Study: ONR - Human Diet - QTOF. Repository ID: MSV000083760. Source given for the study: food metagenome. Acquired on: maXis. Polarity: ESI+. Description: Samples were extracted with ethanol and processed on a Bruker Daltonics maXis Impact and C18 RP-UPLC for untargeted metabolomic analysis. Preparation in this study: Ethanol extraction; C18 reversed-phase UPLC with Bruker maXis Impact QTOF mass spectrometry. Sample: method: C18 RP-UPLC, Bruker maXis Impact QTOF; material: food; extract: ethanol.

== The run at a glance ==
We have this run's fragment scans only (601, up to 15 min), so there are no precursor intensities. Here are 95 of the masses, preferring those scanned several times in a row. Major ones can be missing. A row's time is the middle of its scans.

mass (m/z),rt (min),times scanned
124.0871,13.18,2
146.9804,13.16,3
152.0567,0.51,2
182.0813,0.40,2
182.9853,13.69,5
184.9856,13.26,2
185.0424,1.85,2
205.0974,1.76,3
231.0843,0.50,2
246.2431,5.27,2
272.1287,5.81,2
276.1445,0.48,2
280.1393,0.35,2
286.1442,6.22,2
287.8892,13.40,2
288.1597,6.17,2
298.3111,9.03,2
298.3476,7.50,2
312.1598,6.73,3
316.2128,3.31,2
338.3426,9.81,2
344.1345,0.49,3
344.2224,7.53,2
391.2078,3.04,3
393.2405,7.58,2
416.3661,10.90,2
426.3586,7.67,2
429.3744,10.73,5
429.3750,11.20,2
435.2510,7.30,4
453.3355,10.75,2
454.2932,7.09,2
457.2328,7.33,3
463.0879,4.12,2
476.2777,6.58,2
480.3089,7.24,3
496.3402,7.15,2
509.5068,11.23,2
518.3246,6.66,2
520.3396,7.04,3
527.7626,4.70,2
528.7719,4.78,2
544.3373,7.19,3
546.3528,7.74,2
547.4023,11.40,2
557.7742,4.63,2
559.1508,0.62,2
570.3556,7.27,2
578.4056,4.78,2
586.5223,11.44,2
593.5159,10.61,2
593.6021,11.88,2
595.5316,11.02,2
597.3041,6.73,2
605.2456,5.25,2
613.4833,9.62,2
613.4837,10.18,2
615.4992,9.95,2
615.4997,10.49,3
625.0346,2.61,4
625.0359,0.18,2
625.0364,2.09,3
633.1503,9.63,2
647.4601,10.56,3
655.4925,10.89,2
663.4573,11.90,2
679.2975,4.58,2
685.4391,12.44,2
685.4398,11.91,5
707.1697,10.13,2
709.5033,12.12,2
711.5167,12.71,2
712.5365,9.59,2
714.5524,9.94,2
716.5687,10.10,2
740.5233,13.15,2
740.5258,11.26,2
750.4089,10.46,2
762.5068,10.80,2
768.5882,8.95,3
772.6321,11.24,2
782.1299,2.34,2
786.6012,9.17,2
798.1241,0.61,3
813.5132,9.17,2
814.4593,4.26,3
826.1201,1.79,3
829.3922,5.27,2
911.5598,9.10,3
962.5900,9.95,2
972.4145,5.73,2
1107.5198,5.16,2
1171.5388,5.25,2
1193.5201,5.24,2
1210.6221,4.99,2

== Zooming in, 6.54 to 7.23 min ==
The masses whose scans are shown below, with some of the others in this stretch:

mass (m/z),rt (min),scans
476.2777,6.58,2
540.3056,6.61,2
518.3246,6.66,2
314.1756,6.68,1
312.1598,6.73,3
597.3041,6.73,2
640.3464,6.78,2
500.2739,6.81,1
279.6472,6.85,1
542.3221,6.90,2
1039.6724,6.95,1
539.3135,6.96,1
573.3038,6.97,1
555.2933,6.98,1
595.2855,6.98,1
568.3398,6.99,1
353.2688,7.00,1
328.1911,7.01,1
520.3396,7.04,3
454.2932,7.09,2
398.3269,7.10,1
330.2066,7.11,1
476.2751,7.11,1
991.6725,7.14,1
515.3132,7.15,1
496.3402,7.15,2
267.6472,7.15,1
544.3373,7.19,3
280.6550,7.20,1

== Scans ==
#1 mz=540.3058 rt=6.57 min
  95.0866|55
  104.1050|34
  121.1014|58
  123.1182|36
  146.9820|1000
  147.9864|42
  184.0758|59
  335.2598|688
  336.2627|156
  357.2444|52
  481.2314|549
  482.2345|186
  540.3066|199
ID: Likely formula C26H48NO7P ([M+Na]+, ion C26H48NNaO7P+). Estimated probability 0.98. Class: Glycerophospholipids.
Peak formulas, by exact mass: 95.0866 C7H11+; 121.1014 C9H13+; 146.9820 C2H5NaO4P+; 184.0758 C12H10NO+; 481.2314 C23H39NaO7P+ (C3H9N lost); 540.3066 precursor

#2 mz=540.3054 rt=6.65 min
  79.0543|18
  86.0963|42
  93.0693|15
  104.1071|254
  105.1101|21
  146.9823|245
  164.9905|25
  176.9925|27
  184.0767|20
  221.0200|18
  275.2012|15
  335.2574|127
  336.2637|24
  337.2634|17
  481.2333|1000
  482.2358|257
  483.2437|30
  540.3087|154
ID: Likely formula C26H48NO7P ([M+Na]+, ion C26H48NNaO7P+). Estimated probability 0.97. Class: Glycerophospholipids.
Peak formulas, by exact mass: 86.0963 C5H12N+; 104.1071 C5H14NO+; 146.9823 C2H5NaO4P+; 335.2574 C21H35O3+; 481.2333 C23H39NaO7P+ (C3H9N lost); 540.3087 precursor

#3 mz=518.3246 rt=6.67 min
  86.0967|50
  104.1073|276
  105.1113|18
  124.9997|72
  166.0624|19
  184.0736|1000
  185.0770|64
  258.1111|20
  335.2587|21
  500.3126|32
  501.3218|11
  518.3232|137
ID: Comes out with scan 1, and together they fit one molecule, C26H48NO7P, as [M+Na]+ there and [M+H]+ here. [M+H]+ of LPC 18:3, C26H48NO7P (rule-based lipid annotation).
Peak formulas, by exact mass: 86.0967 C5H12N+; 104.1073 C5H14NO+; 124.9997 C2H6O4P+; 184.0736 C5H15NO4P+; 518.3232 precursor

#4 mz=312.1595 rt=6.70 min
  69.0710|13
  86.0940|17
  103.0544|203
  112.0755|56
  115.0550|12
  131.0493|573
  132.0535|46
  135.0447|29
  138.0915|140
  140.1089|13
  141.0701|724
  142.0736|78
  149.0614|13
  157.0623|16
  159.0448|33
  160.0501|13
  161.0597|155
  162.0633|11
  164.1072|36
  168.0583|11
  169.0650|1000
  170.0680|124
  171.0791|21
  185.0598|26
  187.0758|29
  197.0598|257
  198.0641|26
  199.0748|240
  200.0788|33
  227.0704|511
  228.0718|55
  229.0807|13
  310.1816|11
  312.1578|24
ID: [M+H]+ of C19H21NO3, probably Piperettine, O=C(C=CC=CC=Cc1ccc2c(c1)OCO2)N1CCCCC1. Estimated probability 0.71.
Chance of each structure for C19H21NO3 [M+H]+: 71% Piperettine, O=C(C=CC=CC=Cc1ccc2c(c1)OCO2)N1CCCCC1; 29% none of these
Peak formulas, by exact mass: 103.0544 C8H7+; 112.0755 C6H10NO+; 131.0493 C9H7O+; 138.0915 C8H12NO+; 141.0701 C11H9+; 161.0597 C10H9O2+; 169.0650 C12H9O+; 197.0598 C13H9O2+; 199.0748 C13H11O2+; 227.0704 C14H11O3+ (C5H11N lost); 312.1578 precursor

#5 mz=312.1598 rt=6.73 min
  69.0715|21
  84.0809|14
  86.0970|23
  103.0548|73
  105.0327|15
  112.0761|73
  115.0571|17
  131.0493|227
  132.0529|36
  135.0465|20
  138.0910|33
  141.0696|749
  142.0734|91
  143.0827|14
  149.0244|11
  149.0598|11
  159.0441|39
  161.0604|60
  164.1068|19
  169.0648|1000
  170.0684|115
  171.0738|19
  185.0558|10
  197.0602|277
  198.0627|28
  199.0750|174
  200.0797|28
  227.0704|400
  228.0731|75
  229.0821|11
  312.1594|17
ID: The ion is C19H22NO3+. Estimated probability 1.00.
Peak formulas, by exact mass: 103.0548 C8H7+; 112.0761 C6H10NO+; 131.0493 C9H7O+; 141.0696 C11H9+; 161.0604 C10H9O2+; 169.0648 C12H9O+; 197.0602 C13H9O2+; 199.0750 C13H11O2+; 227.0704 C14H11O3+ (C5H11N lost); 312.1594 precursor

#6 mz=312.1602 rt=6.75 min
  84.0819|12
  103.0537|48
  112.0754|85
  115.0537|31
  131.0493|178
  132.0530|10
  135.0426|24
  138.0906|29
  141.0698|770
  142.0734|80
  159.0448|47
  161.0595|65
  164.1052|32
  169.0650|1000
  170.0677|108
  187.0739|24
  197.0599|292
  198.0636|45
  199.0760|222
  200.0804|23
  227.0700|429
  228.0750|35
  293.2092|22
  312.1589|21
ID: The ion is C19H22NO3+. Estimated probability 1.00.
Peak formulas, by exact mass: 103.0537 C8H7+; 112.0754 C6H10NO+; 131.0493 C9H7O+; 141.0698 C11H9+; 159.0448 C10H7O2+; 161.0595 C10H9O2+; 169.0650 C12H9O+; 197.0599 C13H9O2+; 199.0760 C13H11O2+; 227.0700 C14H11O3+ (C5H11N lost); 312.1589 precursor

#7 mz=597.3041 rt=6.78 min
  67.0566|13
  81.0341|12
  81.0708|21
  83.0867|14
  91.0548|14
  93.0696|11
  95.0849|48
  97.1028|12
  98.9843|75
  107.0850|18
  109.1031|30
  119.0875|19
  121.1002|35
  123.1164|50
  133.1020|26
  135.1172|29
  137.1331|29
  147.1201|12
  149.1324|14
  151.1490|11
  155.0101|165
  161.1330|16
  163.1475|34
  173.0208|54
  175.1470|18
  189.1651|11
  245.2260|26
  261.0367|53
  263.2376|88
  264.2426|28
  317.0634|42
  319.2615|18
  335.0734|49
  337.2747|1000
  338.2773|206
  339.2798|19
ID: Tentatively the lipid LPI 18:2 (C27H49O12P, [M+H]+). Estimated probability 0.67.
Peak formulas, by exact mass: 95.0849 C7H11+; 98.9843 H4O4P+; 123.1164 C9H15+; 155.0101 C3H8O5P+; 173.0208 C3H10O6P+; 261.0367 C6H14O9P+; 263.2376 C18H31O+; 317.0634 C9H18O10P+; 335.0734 C9H20O11P+; 337.2747 C21H37O3+

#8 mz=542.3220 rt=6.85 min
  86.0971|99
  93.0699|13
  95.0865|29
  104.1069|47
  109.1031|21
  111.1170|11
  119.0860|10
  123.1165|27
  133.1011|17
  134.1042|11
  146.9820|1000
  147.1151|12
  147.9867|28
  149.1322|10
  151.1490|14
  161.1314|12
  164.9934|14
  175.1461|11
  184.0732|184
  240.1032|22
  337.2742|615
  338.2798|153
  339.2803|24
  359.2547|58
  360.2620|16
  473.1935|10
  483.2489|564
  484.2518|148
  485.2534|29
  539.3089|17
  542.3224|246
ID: Likely formula C26H50NO7P ([M+Na]+, ion C26H50NNaO7P+). Estimated probability 1.00.
Peak formulas, by exact mass: 86.0971 C5H12N+; 104.1069 C5H14NO+; 146.9820 C2H5NaO4P+; 337.2742 C21H37O3+; 359.2547 C21H36NaO3+; 483.2489 C23H41NaO7P+ (C3H9N lost); 542.3224 precursor

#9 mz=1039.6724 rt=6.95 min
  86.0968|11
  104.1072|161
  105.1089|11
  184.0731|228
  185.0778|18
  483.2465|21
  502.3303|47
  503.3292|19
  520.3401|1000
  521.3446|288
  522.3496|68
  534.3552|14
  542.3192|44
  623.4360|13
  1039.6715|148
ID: Comes out with scan 8, and together they fit one molecule, C26H50NO7P, as [M+Na]+ there and [2M+H]+ here. That would make the ion C52H101N2O14P2+.

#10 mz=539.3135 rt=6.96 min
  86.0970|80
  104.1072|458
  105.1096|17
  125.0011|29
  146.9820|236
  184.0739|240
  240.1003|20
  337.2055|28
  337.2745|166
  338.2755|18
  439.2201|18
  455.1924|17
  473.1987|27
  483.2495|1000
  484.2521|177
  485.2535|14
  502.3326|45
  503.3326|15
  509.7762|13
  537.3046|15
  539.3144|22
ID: Best ion formula, uncertain: C27H49NaO7P+. Another ion of the same compound would help confirm this. Estimated probability 0.64.
Peak formulas, by exact mass: 146.9820 C2H5NaO4P+; 337.2745 C21H37O3+; 483.2495 C23H41NaO7P+ (C4H8 lost); 539.3144 precursor

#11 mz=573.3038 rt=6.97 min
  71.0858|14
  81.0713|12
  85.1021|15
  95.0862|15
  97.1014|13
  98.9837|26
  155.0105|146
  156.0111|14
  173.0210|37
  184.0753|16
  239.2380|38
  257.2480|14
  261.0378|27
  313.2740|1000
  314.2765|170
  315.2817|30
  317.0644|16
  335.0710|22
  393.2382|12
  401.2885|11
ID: Likely the lipid LPI 16:0 (C25H49O12P, [M+H]+). Estimated probability 0.90.
Peak formulas, by exact mass: 155.0105 C3H8O5P+; 313.2740 C19H37O3+

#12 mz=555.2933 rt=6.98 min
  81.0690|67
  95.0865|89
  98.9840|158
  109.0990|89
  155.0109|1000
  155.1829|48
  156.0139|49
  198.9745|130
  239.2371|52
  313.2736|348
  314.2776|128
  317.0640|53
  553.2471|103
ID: Comes out with scan 11, and the two masses fit one molecule, C25H49O12P, as [M+H]+ there and [M+H-H2O]+ here. Likely the lipid LPI 16:0 (C25H49O12P, [M+H-H2O]+). Estimated probability 0.72.
Peak formulas, by exact mass: 81.0690 C6H9+; 95.0865 C7H11+; 98.9840 H4O4P+; 155.0109 C3H8O5P+; 239.2371 C16H31O+; 313.2736 C19H37O3+; 317.0640 C9H18O10P+

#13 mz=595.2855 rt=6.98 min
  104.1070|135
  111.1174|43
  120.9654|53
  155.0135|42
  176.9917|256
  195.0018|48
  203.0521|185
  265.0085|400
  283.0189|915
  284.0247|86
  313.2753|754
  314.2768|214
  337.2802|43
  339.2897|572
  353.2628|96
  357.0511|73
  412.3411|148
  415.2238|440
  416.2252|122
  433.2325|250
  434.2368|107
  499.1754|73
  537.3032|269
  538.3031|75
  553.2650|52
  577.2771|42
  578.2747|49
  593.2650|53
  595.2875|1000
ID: Comes out with scan 11, and together they fit one molecule, C25H49O12P, as [M+H]+ there and [M+Na]+ here. Likely the lipid LPI 16:0 (C25H49O12P, [M+Na]+). Estimated probability 0.79.
Peak formulas, by exact mass: 111.1174 C8H15+; 176.9917 C3H7NaO5P+; 203.0521 C6H12NaO6+; 265.0085 C6H11NaO8P+; 283.0189 C6H13NaO9P+; 339.2897 C21H39O3+; 415.2238 C19H37NaO6P+; 433.2325 C19H39NaO7P+; 577.2771 C25H47NaO11P+ (H2O lost); 595.2875 precursor

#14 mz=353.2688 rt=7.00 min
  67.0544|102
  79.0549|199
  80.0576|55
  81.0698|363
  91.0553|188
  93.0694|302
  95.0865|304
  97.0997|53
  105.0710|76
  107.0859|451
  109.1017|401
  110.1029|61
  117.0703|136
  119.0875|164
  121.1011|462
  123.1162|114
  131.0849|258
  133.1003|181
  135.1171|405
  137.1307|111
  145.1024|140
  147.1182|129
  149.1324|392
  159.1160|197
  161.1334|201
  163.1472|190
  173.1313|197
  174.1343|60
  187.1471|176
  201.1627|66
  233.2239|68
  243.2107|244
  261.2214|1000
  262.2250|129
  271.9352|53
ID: Tentatively the lipid MG 18:3 (C21H36O4, [M+H]+). Estimated probability 0.51.
Peak formulas, by exact mass: 67.0544 C5H7+; 79.0549 C6H7+; 81.0698 C6H9+; 93.0694 C7H9+; 95.0865 C7H11+; 107.0859 C8H11+; 109.1017 C8H13+; 117.0703 C9H9+; 121.1011 C9H13+; 123.1162 C9H15+; 131.0849 C10H11+; 133.1003 C10H13+; 135.1171 C10H15+; 149.1324 C11H17+; 159.1160 C12H15+; 161.1334 C12H17+; 243.2107 C18H27+; 261.2214 C18H29O+ (C3H8O3 lost)

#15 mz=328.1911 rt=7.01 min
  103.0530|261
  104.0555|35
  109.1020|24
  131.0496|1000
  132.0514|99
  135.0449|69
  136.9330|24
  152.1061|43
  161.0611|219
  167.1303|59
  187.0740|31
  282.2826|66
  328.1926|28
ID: Best ion formula, uncertain: C20H26NO3+. The call may need more than this one scan. Estimated probability 0.63.
Peak formulas, by exact mass: 131.0496 C9H7O+; 135.0449 C8H7O2+; 328.1926 precursor

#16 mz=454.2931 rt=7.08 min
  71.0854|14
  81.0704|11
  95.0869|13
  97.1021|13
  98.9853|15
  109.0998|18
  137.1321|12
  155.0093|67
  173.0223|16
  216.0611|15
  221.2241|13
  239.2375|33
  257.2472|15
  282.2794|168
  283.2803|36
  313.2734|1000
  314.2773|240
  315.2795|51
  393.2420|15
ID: Level 3: LPE 16:0 | C21H44NO7P | [M+H]+.
Peak formulas, by exact mass: 282.2794 C18H36NO+; 313.2734 C19H37O3+

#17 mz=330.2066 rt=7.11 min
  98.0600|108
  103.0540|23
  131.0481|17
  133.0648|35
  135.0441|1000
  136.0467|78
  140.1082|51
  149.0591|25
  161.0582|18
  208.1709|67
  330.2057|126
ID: Tentatively Piperamide-C9:1, O=C(CCCCCCC=Cc1ccc2c(c1)OCO2)N1CCCC1 (C20H27NO3, [M+H]+). Estimated probability 0.64.
Chance of each structure for C20H27NO3 [M+H]+: 64% Piperamide-C9:1, O=C(CCCCCCC=Cc1ccc2c(c1)OCO2)N1CCCC1; 36% none of these
Peak formulas, by exact mass: 98.0600 C5H8NO+; 135.0441 C8H7O2+; 330.2057 precursor

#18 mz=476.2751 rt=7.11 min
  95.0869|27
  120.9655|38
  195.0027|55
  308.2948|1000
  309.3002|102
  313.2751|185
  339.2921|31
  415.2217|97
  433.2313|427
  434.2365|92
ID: Appears at about the same time as scan 16, and the two masses fit one molecule, C21H44NO7P, as [M+H]+ there and [M+Na]+ here. Likely the lipid LPE 16:0 (C21H44NO7P, [M+Na]+). Estimated probability 0.79.
Peak formulas, by exact mass: 195.0027 C3H9NaO6P+; 308.2948 C20H38NO+; 313.2751 C19H37O3+; 415.2217 C19H37NaO6P+ (C2H7NO lost); 433.2313 C19H39NaO7P+ (C2H5N lost)

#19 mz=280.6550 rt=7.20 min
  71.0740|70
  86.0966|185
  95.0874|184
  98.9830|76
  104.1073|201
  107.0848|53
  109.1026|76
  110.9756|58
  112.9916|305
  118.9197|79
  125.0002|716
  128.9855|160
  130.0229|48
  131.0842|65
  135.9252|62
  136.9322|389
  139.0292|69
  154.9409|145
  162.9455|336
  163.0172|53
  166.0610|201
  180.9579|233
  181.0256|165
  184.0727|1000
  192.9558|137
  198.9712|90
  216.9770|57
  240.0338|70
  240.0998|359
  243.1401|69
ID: Likely inorganic or metal-containing ion. A better scan would help confirm this. Estimated probability 0.78.

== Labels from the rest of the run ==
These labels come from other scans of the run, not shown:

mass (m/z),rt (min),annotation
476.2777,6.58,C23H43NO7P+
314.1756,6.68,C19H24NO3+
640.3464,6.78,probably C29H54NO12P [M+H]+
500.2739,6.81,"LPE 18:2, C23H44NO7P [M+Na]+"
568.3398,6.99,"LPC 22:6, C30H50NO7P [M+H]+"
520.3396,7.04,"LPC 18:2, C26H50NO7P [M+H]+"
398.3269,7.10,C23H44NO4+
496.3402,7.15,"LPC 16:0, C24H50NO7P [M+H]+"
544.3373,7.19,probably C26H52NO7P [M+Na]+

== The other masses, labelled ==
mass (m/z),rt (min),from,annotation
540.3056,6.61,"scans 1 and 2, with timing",probably [M+Na]+ of the molecule that gives 518.3246 (LPC 18:3)
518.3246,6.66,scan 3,"LPC 18:3, C26H48NO7P [M+H]+"
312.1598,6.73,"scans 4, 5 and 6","likely Piperettine, C19H21NO3 [M+H]+"
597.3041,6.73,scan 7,"tentatively LPI 18:2, C27H49O12P [M+H]+"
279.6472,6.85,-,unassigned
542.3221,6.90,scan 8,probably C26H50NO7P [M+Na]+
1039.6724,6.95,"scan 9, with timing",probably [2M+H]+ of the molecule that gives 542.3221 (C26H50NO7P)
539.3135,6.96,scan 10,tentatively C27H49NaO7P+
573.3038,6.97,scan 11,"likely LPI 16:0, C25H49O12P [M+H]+"
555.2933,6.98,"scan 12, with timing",probably [M+H-H2O]+ of the molecule that gives 573.3038 (likely LPI 16:0)
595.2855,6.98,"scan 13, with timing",probably [M+Na]+ of the molecule that gives 573.3038 (likely LPI 16:0)
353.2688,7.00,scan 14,"tentatively MG 18:3, C21H36O4 [M+H]+"
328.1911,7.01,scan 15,tentatively C20H26NO3+
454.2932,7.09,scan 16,"LPE 16:0, C21H44NO7P [M+H]+"
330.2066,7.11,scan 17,"tentatively Piperamide-C9:1, C20H27NO3 [M+H]+"
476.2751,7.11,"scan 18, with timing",probably [M+Na]+ of the molecule that gives 454.2932 (LPE 16:0)
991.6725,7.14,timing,probably [2M+H]+ of the molecule that gives 496.3402 (LPC 16:0)
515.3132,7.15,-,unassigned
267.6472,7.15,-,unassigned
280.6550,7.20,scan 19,probably an inorganic or metal-containing ion

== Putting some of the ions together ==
- At 6.66 min, 2 masses probably come from one molecule, LPC 18:3 (C26H48NO7P): 518.3246 [M+H]+ and 540.3056 [M+Na]+.
- At 6.90 min, 2 masses probably come from one molecule, C26H50NO7P: 542.3221 [M+Na]+ and 1039.6724 [2M+H]+.
- At 6.97 min, 3 masses probably come from one molecule, likely LPI 16:0 (C25H49O12P): 573.3038 [M+H]+, 595.2855 [M+Na]+ and 555.2933 [M+H-H2O]+.
- At 7.09 min, 2 masses probably come from one molecule, LPE 16:0 (C21H44NO7P): 454.2932 [M+H]+ and 476.2751 [M+Na]+.
- At 7.15 min, 2 masses probably come from one molecule, LPC 16:0 (C24H50NO7P): 496.3402 [M+H]+ and 991.6725 [2M+H]+.